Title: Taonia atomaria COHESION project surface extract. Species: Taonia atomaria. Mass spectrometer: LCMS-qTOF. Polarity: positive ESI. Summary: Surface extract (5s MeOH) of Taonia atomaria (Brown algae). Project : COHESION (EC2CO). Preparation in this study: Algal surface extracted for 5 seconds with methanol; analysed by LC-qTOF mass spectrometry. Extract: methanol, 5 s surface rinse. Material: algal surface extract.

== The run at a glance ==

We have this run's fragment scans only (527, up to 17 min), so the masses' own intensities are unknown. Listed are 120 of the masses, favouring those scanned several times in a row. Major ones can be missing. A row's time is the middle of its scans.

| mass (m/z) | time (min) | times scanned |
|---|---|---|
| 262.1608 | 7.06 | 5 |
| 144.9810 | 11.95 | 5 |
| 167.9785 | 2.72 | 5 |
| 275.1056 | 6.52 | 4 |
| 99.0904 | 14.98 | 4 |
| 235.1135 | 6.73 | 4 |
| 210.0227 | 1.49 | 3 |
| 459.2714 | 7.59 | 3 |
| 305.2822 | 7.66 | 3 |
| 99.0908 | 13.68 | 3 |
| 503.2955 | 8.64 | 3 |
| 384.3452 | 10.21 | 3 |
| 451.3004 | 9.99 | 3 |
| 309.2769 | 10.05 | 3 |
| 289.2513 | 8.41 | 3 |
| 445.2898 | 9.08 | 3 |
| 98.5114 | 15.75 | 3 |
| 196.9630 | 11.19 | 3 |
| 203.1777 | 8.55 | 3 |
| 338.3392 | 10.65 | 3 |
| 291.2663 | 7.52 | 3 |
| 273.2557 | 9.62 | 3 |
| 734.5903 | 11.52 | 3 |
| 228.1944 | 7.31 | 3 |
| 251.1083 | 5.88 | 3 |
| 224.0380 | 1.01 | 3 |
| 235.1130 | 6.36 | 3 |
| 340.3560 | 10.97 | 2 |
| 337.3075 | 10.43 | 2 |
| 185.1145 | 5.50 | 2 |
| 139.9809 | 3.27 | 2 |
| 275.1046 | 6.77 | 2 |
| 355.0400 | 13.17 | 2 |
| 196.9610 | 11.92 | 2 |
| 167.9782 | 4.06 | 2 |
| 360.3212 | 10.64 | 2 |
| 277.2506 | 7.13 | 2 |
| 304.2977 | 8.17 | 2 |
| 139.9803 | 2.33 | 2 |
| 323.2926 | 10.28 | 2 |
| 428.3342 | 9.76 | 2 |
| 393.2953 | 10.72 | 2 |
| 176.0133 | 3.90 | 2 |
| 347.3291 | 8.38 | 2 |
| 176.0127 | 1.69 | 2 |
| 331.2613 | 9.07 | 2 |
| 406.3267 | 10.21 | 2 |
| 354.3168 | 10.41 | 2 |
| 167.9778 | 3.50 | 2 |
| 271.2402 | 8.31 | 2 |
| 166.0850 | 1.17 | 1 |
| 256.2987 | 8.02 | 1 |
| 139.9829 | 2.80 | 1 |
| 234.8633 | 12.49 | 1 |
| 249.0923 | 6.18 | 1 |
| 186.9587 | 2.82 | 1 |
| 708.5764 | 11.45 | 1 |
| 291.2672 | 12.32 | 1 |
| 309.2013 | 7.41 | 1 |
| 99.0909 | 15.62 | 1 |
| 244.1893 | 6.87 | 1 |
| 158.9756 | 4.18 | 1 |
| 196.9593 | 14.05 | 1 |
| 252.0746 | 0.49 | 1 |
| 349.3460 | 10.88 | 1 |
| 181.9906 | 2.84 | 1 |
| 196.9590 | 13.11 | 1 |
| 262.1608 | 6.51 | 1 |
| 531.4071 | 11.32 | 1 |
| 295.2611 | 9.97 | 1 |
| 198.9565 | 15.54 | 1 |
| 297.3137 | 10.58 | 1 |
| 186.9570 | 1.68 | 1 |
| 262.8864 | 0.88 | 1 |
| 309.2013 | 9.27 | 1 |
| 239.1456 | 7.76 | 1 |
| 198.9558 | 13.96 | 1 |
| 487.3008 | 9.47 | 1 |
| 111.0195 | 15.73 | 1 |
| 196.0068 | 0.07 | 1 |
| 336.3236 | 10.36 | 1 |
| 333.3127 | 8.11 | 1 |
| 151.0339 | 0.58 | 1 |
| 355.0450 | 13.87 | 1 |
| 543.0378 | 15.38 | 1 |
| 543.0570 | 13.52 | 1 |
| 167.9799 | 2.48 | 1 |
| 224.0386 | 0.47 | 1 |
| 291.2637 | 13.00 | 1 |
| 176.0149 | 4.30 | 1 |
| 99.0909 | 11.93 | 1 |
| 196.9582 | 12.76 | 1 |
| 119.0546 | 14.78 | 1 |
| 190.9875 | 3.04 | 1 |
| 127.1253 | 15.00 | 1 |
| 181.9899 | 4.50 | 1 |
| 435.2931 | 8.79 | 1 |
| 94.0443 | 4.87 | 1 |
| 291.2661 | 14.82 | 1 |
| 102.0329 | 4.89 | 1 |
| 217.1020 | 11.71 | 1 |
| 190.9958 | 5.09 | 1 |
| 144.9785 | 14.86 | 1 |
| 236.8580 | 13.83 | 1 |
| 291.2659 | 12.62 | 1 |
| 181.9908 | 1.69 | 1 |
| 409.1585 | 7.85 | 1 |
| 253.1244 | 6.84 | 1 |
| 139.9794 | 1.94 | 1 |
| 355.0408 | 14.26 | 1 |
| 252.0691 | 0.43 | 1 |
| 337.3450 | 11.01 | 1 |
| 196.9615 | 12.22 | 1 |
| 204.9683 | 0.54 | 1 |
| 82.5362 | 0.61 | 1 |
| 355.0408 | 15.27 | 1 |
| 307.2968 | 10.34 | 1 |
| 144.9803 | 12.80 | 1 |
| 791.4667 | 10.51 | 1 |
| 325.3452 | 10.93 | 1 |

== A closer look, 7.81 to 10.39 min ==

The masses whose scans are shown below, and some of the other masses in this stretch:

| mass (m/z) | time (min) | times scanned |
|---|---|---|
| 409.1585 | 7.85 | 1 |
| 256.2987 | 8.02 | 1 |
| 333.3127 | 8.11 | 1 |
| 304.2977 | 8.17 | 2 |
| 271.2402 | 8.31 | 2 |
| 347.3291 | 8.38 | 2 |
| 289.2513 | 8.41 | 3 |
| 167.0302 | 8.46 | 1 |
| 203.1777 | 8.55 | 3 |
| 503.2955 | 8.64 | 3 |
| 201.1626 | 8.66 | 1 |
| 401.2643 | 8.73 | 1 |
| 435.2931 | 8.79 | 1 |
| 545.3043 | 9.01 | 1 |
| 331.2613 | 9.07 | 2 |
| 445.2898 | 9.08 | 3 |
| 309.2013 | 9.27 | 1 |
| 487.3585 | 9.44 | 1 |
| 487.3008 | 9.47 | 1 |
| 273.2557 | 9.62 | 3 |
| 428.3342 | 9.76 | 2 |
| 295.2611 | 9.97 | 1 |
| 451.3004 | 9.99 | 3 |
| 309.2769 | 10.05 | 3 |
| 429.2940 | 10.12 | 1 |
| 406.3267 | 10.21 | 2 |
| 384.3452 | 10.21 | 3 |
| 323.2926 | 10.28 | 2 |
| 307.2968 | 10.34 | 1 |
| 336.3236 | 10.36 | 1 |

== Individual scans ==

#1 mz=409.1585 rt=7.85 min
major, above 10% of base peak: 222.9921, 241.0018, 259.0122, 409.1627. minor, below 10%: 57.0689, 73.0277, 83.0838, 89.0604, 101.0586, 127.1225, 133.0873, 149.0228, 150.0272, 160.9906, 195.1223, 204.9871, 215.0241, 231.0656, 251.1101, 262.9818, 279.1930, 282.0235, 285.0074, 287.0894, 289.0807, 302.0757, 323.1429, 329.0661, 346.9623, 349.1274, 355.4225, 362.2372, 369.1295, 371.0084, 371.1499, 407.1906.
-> Ion formula probably C22H26NaO6+. Another ion of the same compound would help confirm this.

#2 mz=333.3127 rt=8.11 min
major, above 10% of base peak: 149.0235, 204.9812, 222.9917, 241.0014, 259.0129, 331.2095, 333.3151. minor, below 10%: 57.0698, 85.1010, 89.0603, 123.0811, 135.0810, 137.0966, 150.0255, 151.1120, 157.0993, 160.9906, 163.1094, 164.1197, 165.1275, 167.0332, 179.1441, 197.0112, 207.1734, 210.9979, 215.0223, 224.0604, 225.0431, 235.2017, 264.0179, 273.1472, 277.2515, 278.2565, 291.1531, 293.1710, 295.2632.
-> Mass differences fit C4H8 to 277.2515. By mass alone: 123.0811 C8H11O+, 89.0603 C4H9O2+, 85.1010 C6H13+, 57.0698 C4H9+.

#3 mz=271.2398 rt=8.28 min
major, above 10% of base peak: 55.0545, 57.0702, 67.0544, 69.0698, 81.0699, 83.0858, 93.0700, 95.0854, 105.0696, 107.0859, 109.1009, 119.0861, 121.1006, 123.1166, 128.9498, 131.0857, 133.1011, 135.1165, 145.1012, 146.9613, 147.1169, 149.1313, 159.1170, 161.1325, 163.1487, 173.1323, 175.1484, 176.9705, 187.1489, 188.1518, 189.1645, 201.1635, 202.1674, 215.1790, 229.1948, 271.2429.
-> Composition C20H31+; not identified further. A better scan would help confirm this.
Annotated peaks: m/z 271.2429 C20H31+ precursor; m/z 229.1948 C17H25+ (C3H6 lost); m/z 215.1790 C16H23+ (C4H8 lost); m/z 201.1635 C15H21+ (C5H10 lost); m/z 189.1645 C14H21+ (C6H10 lost); m/z 187.1489 C14H19+ (C6H12 lost); m/z 175.1484 C13H19+ (C7H12 lost); m/z 173.1323 C13H17+ (C7H14 lost); m/z 163.1487 C12H19+ (C8H12 lost); m/z 161.1325 C12H17+ (C8H14 lost); m/z 159.1170 C12H15+ (C8H16 lost); m/z 147.1169 C11H15+ (C9H16 lost); m/z 145.1012 C11H13+ (C9H18 lost); m/z 135.1165 C10H15+ (C10H16 lost); m/z 133.1011 C10H13+ (C10H18 lost); m/z 131.0857 C10H11+ (C10H20 lost); m/z 123.1166 C9H15+ (C11H16 lost); m/z 121.1006 C9H13+ (C11H18 lost); m/z 119.0861 C9H11+ (C11H20 lost); m/z 109.1009 C8H13+ (C12H18 lost); m/z 107.0859 C8H11+ (C12H20 lost); m/z 105.0696 C8H9+ (C12H22 lost); m/z 95.0854 C7H11+ (C13H20 lost); m/z 93.0700 C7H9+ (C13H22 lost); m/z 83.0858 C6H11+ (C14H20 lost); m/z 81.0699 C6H9+ (C14H22 lost); m/z 69.0698 C5H9+; m/z 67.0544 C5H7+; m/z 57.0702 C4H9+; m/z 55.0545 C4H7+

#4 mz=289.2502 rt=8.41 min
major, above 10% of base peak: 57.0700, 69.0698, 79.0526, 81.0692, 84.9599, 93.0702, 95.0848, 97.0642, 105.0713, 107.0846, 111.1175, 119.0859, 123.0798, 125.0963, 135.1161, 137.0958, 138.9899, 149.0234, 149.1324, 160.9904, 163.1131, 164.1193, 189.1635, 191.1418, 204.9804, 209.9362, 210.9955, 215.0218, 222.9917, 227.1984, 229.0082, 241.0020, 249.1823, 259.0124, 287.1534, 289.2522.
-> Composition C20H33O+; not identified further.
Annotated peaks: m/z 289.2522 C20H33O+ precursor; m/z 189.1635 C14H21+ (C6H12O lost); m/z 164.1193 C11H16O+•; m/z 149.1324 C11H17+ (C9H16O lost); m/z 137.0958 C9H13O+ (C11H20 lost); m/z 135.1161 C10H15+ (C10H18O lost); m/z 125.0963 C8H13O+ (C12H20 lost); m/z 123.0798 C8H11O+ (C12H22 lost); m/z 119.0859 C9H11+ (C11H22O lost); m/z 111.1175 C8H15+ (C12H18O lost); m/z 107.0846 C8H11+ (C12H22O lost); m/z 97.0642 C6H9O+ (C14H24 lost); m/z 95.0848 C7H11+ (C13H22O lost); m/z 93.0702 C7H9+ (C13H24O lost); m/z 81.0692 C6H9+; m/z 69.0698 C5H9+; m/z 57.0700 C4H9+

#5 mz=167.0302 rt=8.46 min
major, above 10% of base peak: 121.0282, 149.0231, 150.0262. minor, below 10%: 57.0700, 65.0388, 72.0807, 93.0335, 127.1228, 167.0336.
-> Likely formula C8H6O4 ([M+H]+, ion C8H7O4+).
Annotated peaks: m/z 167.0336 C8H7O4+ precursor; m/z 149.0231 C8H5O3+ (H2O lost); m/z 121.0282 C7H5O2+ (CH2O2 lost)
Ranked candidates for C8H6O4 [M+H]+: Terephthalic acid, O=C(O)c1ccc(C(=O)O)cc1 10%; 3-(2-formylfuran-3-yl)prop-2-enoic acid, O=Cc1occc1C=CC(=O)O 5%; not listed 85%

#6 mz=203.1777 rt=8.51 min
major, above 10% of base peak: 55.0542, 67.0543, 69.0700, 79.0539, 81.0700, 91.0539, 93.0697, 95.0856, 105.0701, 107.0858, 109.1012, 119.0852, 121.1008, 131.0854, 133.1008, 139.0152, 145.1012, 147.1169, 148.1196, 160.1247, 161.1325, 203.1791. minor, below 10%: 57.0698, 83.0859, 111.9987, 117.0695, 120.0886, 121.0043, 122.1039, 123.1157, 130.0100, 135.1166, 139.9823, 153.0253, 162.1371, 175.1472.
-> Composition C15H23+; not identified further.
Annotated peaks: m/z 203.1791 C15H23+ precursor; m/z 175.1472 C13H19+ (C2H4 lost); m/z 161.1325 C12H17+ (C3H6 lost); m/z 160.1247 C12H16+•; m/z 147.1169 C11H15+ (C4H8 lost); m/z 145.1012 C11H13+ (C4H10 lost); m/z 135.1166 C10H15+ (C5H8 lost); m/z 133.1008 C10H13+ (C5H10 lost); m/z 131.0854 C10H11+ (C5H12 lost); m/z 121.1008 C9H13+ (C6H10 lost); m/z 119.0852 C9H11+ (C6H12 lost); m/z 117.0695 C9H9+ (C6H14 lost); m/z 109.1012 C8H13+ (C7H10 lost); m/z 107.0858 C8H11+ (C7H12 lost); m/z 105.0701 C8H9+ (C7H14 lost); m/z 95.0856 C7H11+ (C8H12 lost); m/z 93.0697 C7H9+ (C8H14 lost); m/z 91.0539 C7H7+ (C8H16 lost); m/z 83.0859 C6H11+ (C9H12 lost); m/z 81.0700 C6H9+ (C9H14 lost); m/z 79.0539 C6H7+ (C9H16 lost); m/z 69.0700 C5H9+ (C10H14 lost); m/z 67.0543 C5H7+ (C10H16 lost); m/z 55.0542 C4H7+ (C11H16 lost)

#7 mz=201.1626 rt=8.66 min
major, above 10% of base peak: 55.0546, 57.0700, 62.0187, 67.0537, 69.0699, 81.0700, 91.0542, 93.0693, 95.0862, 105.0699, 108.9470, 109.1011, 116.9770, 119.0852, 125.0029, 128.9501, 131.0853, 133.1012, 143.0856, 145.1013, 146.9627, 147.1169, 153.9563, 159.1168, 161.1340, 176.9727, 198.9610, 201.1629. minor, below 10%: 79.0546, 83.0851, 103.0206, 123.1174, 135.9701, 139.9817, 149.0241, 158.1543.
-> Composition C15H21+; not identified further.
Annotated peaks: m/z 201.1629 C15H21+ precursor; m/z 159.1168 C12H15+ (C3H6 lost); m/z 147.1169 C11H15+ (C4H6 lost); m/z 145.1013 C11H13+ (C4H8 lost); m/z 143.0856 C11H11+ (C4H10 lost); m/z 133.1012 C10H13+ (C5H8 lost); m/z 131.0853 C10H11+ (C5H10 lost); m/z 123.1174 C9H15+ (C6H6 lost); m/z 119.0852 C9H11+ (C6H10 lost); m/z 109.1011 C8H13+ (C7H8 lost); m/z 105.0699 C8H9+ (C7H12 lost); m/z 95.0862 C7H11+ (C8H10 lost); m/z 93.0693 C7H9+ (C8H12 lost); m/z 91.0542 C7H7+ (C8H14 lost); m/z 83.0851 C6H11+ (C9H10 lost); m/z 81.0700 C6H9+ (C9H12 lost); m/z 79.0546 C6H7+ (C9H14 lost); m/z 69.0699 C5H9+ (C10H12 lost); m/z 67.0537 C5H7+ (C10H14 lost); m/z 57.0700 C4H9+ (C11H12 lost); m/z 55.0546 C4H7+ (C11H14 lost)

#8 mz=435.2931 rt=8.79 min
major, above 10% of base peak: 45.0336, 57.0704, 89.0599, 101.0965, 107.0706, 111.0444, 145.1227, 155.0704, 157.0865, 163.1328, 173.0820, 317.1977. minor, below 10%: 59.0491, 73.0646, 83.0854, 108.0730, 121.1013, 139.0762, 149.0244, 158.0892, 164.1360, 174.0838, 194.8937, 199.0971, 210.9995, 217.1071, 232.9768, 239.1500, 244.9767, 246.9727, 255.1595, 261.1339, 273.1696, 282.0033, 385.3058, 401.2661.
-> Neutral formula C22H42O8 ([M+H]+); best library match Bis[2-(2-butoxyethoxy)ethyl] hexandioate, SMILES CCCCOCCOCCOC(=O)CCCCC(=O)OCCOCCOCCCC.
Annotated peaks: m/z 317.1977 C16H29O6+ (piece *CCOC(=O)CCCCC(=O)OCCOCCOCCCC); m/z 273.1696 C14H25O5+ (piece *C(=O)CCCCC(=O)OCCOCCOCCCC); m/z 261.1339 C12H21O6+ (C10H22O2 lost); m/z 217.1071 C10H17O5+; m/z 199.0971 C10H15O4+; m/z 163.1328 C8H19O3+ (piece *OCCOCCOCCCC); m/z 157.0865 C8H13O3+; m/z 155.0704 C8H11O3+; m/z 145.1227 C8H17O2+ (piece *CCOCCOCCCC); m/z 139.0762 C8H11O2+; m/z 111.0444 C6H7O2+; m/z 107.0706 C4H11O3+; m/z 101.0965 C6H13O+ (piece *CCOCCCC); m/z 89.0599 C4H9O2+; m/z 83.0854 C6H11+; m/z 73.0646 C4H9O+ (piece *OCCCC); m/z 59.0491 C3H7O+; m/z 57.0704 C4H9+ (piece *CCCC)

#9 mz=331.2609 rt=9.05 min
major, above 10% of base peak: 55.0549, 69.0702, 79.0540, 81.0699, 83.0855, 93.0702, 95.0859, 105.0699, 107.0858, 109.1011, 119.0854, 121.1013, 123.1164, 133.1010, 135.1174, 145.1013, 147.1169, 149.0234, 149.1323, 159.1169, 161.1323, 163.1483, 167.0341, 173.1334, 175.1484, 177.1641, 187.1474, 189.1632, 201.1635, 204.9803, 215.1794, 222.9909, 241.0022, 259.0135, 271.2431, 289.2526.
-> Composition C22H35O2+; not identified further.
Annotated peaks: m/z 289.2526 C20H33O+ (C2H2O lost); m/z 271.2431 C20H31+ (C2H4O2 lost); m/z 215.1794 C16H23+ (C6H12O2 lost); m/z 201.1635 C15H21+ (C7H14O2 lost); m/z 189.1632 C14H21+ (C8H14O2 lost); m/z 187.1474 C14H19+ (C8H16O2 lost); m/z 177.1641 C13H21+ (C9H14O2 lost); m/z 175.1484 C13H19+ (C9H16O2 lost); m/z 173.1334 C13H17+ (C9H18O2 lost); m/z 163.1483 C12H19+ (C10H16O2 lost); m/z 161.1323 C12H17+ (C10H18O2 lost); m/z 159.1169 C12H15+ (C10H20O2 lost); m/z 149.1323 C11H17+ (C11H18O2 lost); m/z 147.1169 C11H15+ (C11H20O2 lost); m/z 145.1013 C11H13+ (C11H22O2 lost); m/z 135.1174 C10H15+ (C12H20O2 lost); m/z 133.1010 C10H13+ (C12H22O2 lost); m/z 123.1164 C9H15+; m/z 121.1013 C9H13+; m/z 119.0854 C9H11+; m/z 109.1011 C8H13+; m/z 107.0858 C8H11+; m/z 105.0699 C8H9+; m/z 95.0859 C7H11+; m/z 93.0702 C7H9+; m/z 83.0855 C6H11+; m/z 81.0699 C6H9+; m/z 79.0540 C6H7+; m/z 69.0702 C5H9+; m/z 55.0549 C4H7+

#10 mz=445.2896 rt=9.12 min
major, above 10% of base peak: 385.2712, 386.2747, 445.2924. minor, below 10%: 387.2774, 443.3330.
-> Ion formula probably C25H42NaO5+. A better scan would help confirm this.
Annotated peaks: m/z 445.2924 C25H42NaO5+ precursor; m/z 385.2712 C23H38NaO3+ (C2H4O2 lost)

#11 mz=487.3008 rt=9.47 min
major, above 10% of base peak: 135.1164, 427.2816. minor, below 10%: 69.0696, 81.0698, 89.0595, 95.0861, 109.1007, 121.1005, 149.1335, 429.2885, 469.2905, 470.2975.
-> Likely formula C27H44O6 ([M+Na]+, ion C27H44NaO6+).
Annotated peaks: m/z 469.2905 C27H42NaO5+ (H2O lost); m/z 427.2816 C25H40NaO4+ (C2H4O2 lost); m/z 135.1164 C10H15+; m/z 121.1005 C9H13+; m/z 109.1007 C8H13+; m/z 95.0861 C7H11+; m/z 69.0696 C5H9+

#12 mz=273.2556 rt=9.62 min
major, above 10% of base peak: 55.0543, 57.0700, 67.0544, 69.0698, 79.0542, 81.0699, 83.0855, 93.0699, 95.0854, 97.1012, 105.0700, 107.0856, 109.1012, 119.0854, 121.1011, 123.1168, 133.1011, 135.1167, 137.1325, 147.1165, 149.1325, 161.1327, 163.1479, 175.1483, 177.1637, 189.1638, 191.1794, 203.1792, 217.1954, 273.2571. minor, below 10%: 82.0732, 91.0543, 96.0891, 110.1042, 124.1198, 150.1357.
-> Composition C20H33+; not identified further.
Annotated peaks: m/z 273.2571 C20H33+ precursor; m/z 217.1954 C16H25+ (C4H8 lost); m/z 203.1792 C15H23+ (C5H10 lost); m/z 191.1794 C14H23+ (C6H10 lost); m/z 189.1638 C14H21+ (C6H12 lost); m/z 177.1637 C13H21+ (C7H12 lost); m/z 175.1483 C13H19+ (C7H14 lost); m/z 163.1479 C12H19+ (C8H14 lost); m/z 161.1327 C12H17+ (C8H16 lost); m/z 149.1325 C11H17+ (C9H16 lost); m/z 147.1165 C11H15+ (C9H18 lost); m/z 137.1325 C10H17+ (C10H16 lost); m/z 135.1167 C10H15+ (C10H18 lost); m/z 133.1011 C10H13+ (C10H20 lost); m/z 123.1168 C9H15+ (C11H18 lost); m/z 121.1011 C9H13+ (C11H20 lost); m/z 119.0854 C9H11+ (C11H22 lost); m/z 109.1012 C8H13+ (C12H20 lost); m/z 107.0856 C8H11+ (C12H22 lost); m/z 105.0700 C8H9+ (C12H24 lost); m/z 97.1012 C7H13+ (C13H20 lost); m/z 95.0854 C7H11+ (C13H22 lost); m/z 93.0699 C7H9+ (C13H24 lost); m/z 91.0543 C7H7+ (C13H26 lost); m/z 83.0855 C6H11+ (C14H22 lost); m/z 81.0699 C6H9+ (C14H24 lost); m/z 79.0542 C6H7+ (C14H26 lost); m/z 69.0698 C5H9+; m/z 67.0544 C5H7+; m/z 57.0700 C4H9+; m/z 55.0543 C4H7+

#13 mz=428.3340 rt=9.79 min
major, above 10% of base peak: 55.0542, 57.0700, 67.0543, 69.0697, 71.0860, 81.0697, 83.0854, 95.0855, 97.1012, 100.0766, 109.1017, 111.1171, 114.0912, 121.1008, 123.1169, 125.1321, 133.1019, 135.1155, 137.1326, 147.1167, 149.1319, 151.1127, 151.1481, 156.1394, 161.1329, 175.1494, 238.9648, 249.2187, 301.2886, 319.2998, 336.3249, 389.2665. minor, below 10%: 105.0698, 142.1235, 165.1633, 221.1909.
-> Composition C24H46NO5+; not identified further.
Annotated peaks: m/z 336.3249 C22H42NO+ (C2H4O4 lost); m/z 319.2998 C22H39O+ (C2H7NO4 lost); m/z 301.2886 C22H37+; m/z 221.1909 C15H25O+; m/z 165.1633 C12H21+; m/z 161.1329 C12H17+; m/z 151.1481 C11H19+; m/z 151.1127 C10H15O+; m/z 149.1319 C11H17+; m/z 147.1167 C11H15+; m/z 137.1326 C10H17+; m/z 133.1019 C10H13+; m/z 125.1321 C9H17+; m/z 123.1169 C9H15+; m/z 121.1008 C9H13+; m/z 111.1171 C8H15+; m/z 109.1017 C8H13+; m/z 105.0698 C8H9+; m/z 97.1012 C7H13+; m/z 95.0855 C7H11+; m/z 83.0854 C6H11+; m/z 81.0697 C6H9+; m/z 71.0860 C5H11+; m/z 69.0697 C5H9+; m/z 67.0543 C5H7+; m/z 57.0700 C4H9+; m/z 55.0542 C4H7+

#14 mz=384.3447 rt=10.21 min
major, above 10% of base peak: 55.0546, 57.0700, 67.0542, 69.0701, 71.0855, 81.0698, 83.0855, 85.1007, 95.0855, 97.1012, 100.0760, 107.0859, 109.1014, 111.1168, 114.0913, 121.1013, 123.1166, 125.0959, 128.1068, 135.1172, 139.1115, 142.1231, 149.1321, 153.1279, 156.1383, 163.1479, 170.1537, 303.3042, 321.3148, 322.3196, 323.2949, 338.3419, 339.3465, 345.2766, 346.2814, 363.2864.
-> Likely formula C23H45NO3 ([M+H]+, ion C23H46NO3+).
Annotated peaks: m/z 338.3419 C22H44NO+ (CH2O2 lost); m/z 323.2949 C21H39O2+ (C2H7NO lost); m/z 321.3148 C22H41O+ (CH5NO2 lost); m/z 303.3042 C22H39+; m/z 170.1537 C10H20NO+; m/z 163.1479 C12H19+; m/z 156.1383 C9H18NO+; m/z 153.1279 C10H17O+; m/z 149.1321 C11H17+; m/z 142.1231 C8H16NO+; m/z 139.1115 C9H15O+; m/z 135.1172 C10H15+; m/z 128.1068 C7H14NO+; m/z 125.0959 C8H13O+; m/z 123.1166 C9H15+; m/z 121.1013 C9H13+; m/z 114.0913 C6H12NO+; m/z 111.1168 C8H15+; m/z 109.1014 C8H13+; m/z 107.0859 C8H11+; m/z 100.0760 C5H10NO+; m/z 97.1012 C7H13+; m/z 95.0855 C7H11+; m/z 85.1007 C6H13+; m/z 83.0855 C6H11+; m/z 81.0698 C6H9+; m/z 71.0855 C5H11+; m/z 69.0701 C5H9+; m/z 67.0542 C5H7+; m/z 57.0700 C4H9+; m/z 55.0546 C4H7+
Ranked candidates for C23H45NO3 [M+H]+: 23-amino-23-oxotricosanoic acid, NC(=O)CCCCCCCCCCCCCCCCCCCCCC(=O)O 14%; not listed 86%

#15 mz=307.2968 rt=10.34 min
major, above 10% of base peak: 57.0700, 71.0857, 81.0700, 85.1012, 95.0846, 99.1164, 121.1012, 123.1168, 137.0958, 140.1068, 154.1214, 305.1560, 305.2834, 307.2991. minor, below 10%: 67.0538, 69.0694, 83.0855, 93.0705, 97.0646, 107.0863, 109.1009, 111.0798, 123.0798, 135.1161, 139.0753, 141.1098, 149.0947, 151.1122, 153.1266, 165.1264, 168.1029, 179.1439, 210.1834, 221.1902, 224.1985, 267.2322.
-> Likely formula C21H38O ([M+H]+, ion C21H39O+).
Annotated peaks: m/z 307.2991 C21H39O+ precursor; m/z 179.1439 C12H19O+ (C9H20 lost); m/z 153.1266 C10H17O+ (C11H22 lost); m/z 151.1122 C10H15O+ (C11H24 lost); m/z 137.0958 C9H13O+ (C12H26 lost); m/z 135.1161 C10H15+ (C11H24O lost); m/z 123.1168 C9H15+ (C12H24O lost); m/z 123.0798 C8H11O+ (C13H28 lost); m/z 121.1012 C9H13+ (C12H26O lost); m/z 111.0798 C7H11O+ (C14H28 lost); m/z 109.1009 C8H13+ (C13H26O lost); m/z 107.0863 C8H11+; m/z 99.1164 C7H15+; m/z 97.0646 C6H9O+; m/z 95.0846 C7H11+; m/z 85.1012 C6H13+; m/z 83.0855 C6H11+; m/z 81.0700 C6H9+; m/z 71.0857 C5H11+; m/z 69.0694 C5H9+; m/z 57.0700 C4H9+

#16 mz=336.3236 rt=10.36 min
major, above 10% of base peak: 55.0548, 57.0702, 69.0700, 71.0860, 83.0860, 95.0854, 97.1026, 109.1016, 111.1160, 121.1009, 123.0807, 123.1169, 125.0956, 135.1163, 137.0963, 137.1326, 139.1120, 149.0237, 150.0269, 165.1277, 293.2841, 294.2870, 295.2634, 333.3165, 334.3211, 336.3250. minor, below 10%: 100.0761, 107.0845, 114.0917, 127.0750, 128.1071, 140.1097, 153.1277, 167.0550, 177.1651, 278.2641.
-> Composition C22H42NO+; not identified further.
Annotated peaks: m/z 293.2841 C20H37O+ (C2H5N lost); m/z 165.1277 C11H17O+ (C11H25N lost); m/z 153.1277 C10H17O+ (C12H25N lost); m/z 139.1120 C9H15O+ (C13H27N lost); m/z 137.1326 C10H17+ (C12H25NO lost); m/z 137.0963 C9H13O+ (C13H29N lost); m/z 135.1163 C10H15+; m/z 128.1071 C7H14NO+; m/z 125.0956 C8H13O+; m/z 123.1169 C9H15+; m/z 123.0807 C8H11O+; m/z 121.1009 C9H13+; m/z 114.0917 C6H12NO+; m/z 111.1160 C8H15+; m/z 109.1016 C8H13+; m/z 100.0761 C5H10NO+; m/z 95.0854 C7H11+; m/z 83.0860 C6H11+; m/z 71.0860 C5H11+; m/z 69.0700 C5H9+; m/z 57.0702 C4H9+; m/z 55.0548 C4H7+

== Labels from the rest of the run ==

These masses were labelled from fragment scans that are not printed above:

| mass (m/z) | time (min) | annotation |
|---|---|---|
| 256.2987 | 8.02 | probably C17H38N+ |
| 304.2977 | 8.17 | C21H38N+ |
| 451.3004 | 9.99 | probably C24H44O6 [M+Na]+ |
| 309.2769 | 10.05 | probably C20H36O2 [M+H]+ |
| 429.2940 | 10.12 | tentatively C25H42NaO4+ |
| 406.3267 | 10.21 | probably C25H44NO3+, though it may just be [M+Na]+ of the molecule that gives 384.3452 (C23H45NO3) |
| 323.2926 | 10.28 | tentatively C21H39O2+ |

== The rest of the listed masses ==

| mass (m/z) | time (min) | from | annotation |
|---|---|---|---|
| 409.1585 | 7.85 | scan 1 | tentatively C22H26NaO6+ |
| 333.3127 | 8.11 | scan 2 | unlabelled |
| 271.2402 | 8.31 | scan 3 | probably C20H31+ |
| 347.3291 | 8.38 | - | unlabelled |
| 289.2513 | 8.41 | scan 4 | C20H33O+ |
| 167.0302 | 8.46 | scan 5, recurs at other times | probably C8H6O4 [M+H]+ (perhaps background, or a peak's tail) |
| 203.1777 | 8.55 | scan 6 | C15H23+ |
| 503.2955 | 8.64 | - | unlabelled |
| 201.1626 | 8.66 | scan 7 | C15H21+ |
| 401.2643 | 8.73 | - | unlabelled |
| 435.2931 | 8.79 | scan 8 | putatively Bis[2-(2-butoxyethoxy)ethyl] hexandioate, C22H42O8 [M+H]+, usually a lab contaminant |
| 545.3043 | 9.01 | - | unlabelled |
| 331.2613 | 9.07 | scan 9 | C22H35O2+ |
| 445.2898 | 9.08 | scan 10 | tentatively C25H42NaO5+ |
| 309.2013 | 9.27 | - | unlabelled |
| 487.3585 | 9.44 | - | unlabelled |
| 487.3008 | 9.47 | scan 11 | probably C27H44O6 [M+Na]+ |
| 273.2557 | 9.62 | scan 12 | C20H33+ |
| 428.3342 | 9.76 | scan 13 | C24H46NO5+ |
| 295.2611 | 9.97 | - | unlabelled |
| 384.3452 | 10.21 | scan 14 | probably C23H45NO3 [M+H]+ |
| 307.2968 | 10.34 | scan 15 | probably C21H38O [M+H]+ |
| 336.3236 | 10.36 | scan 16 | C22H42NO+ |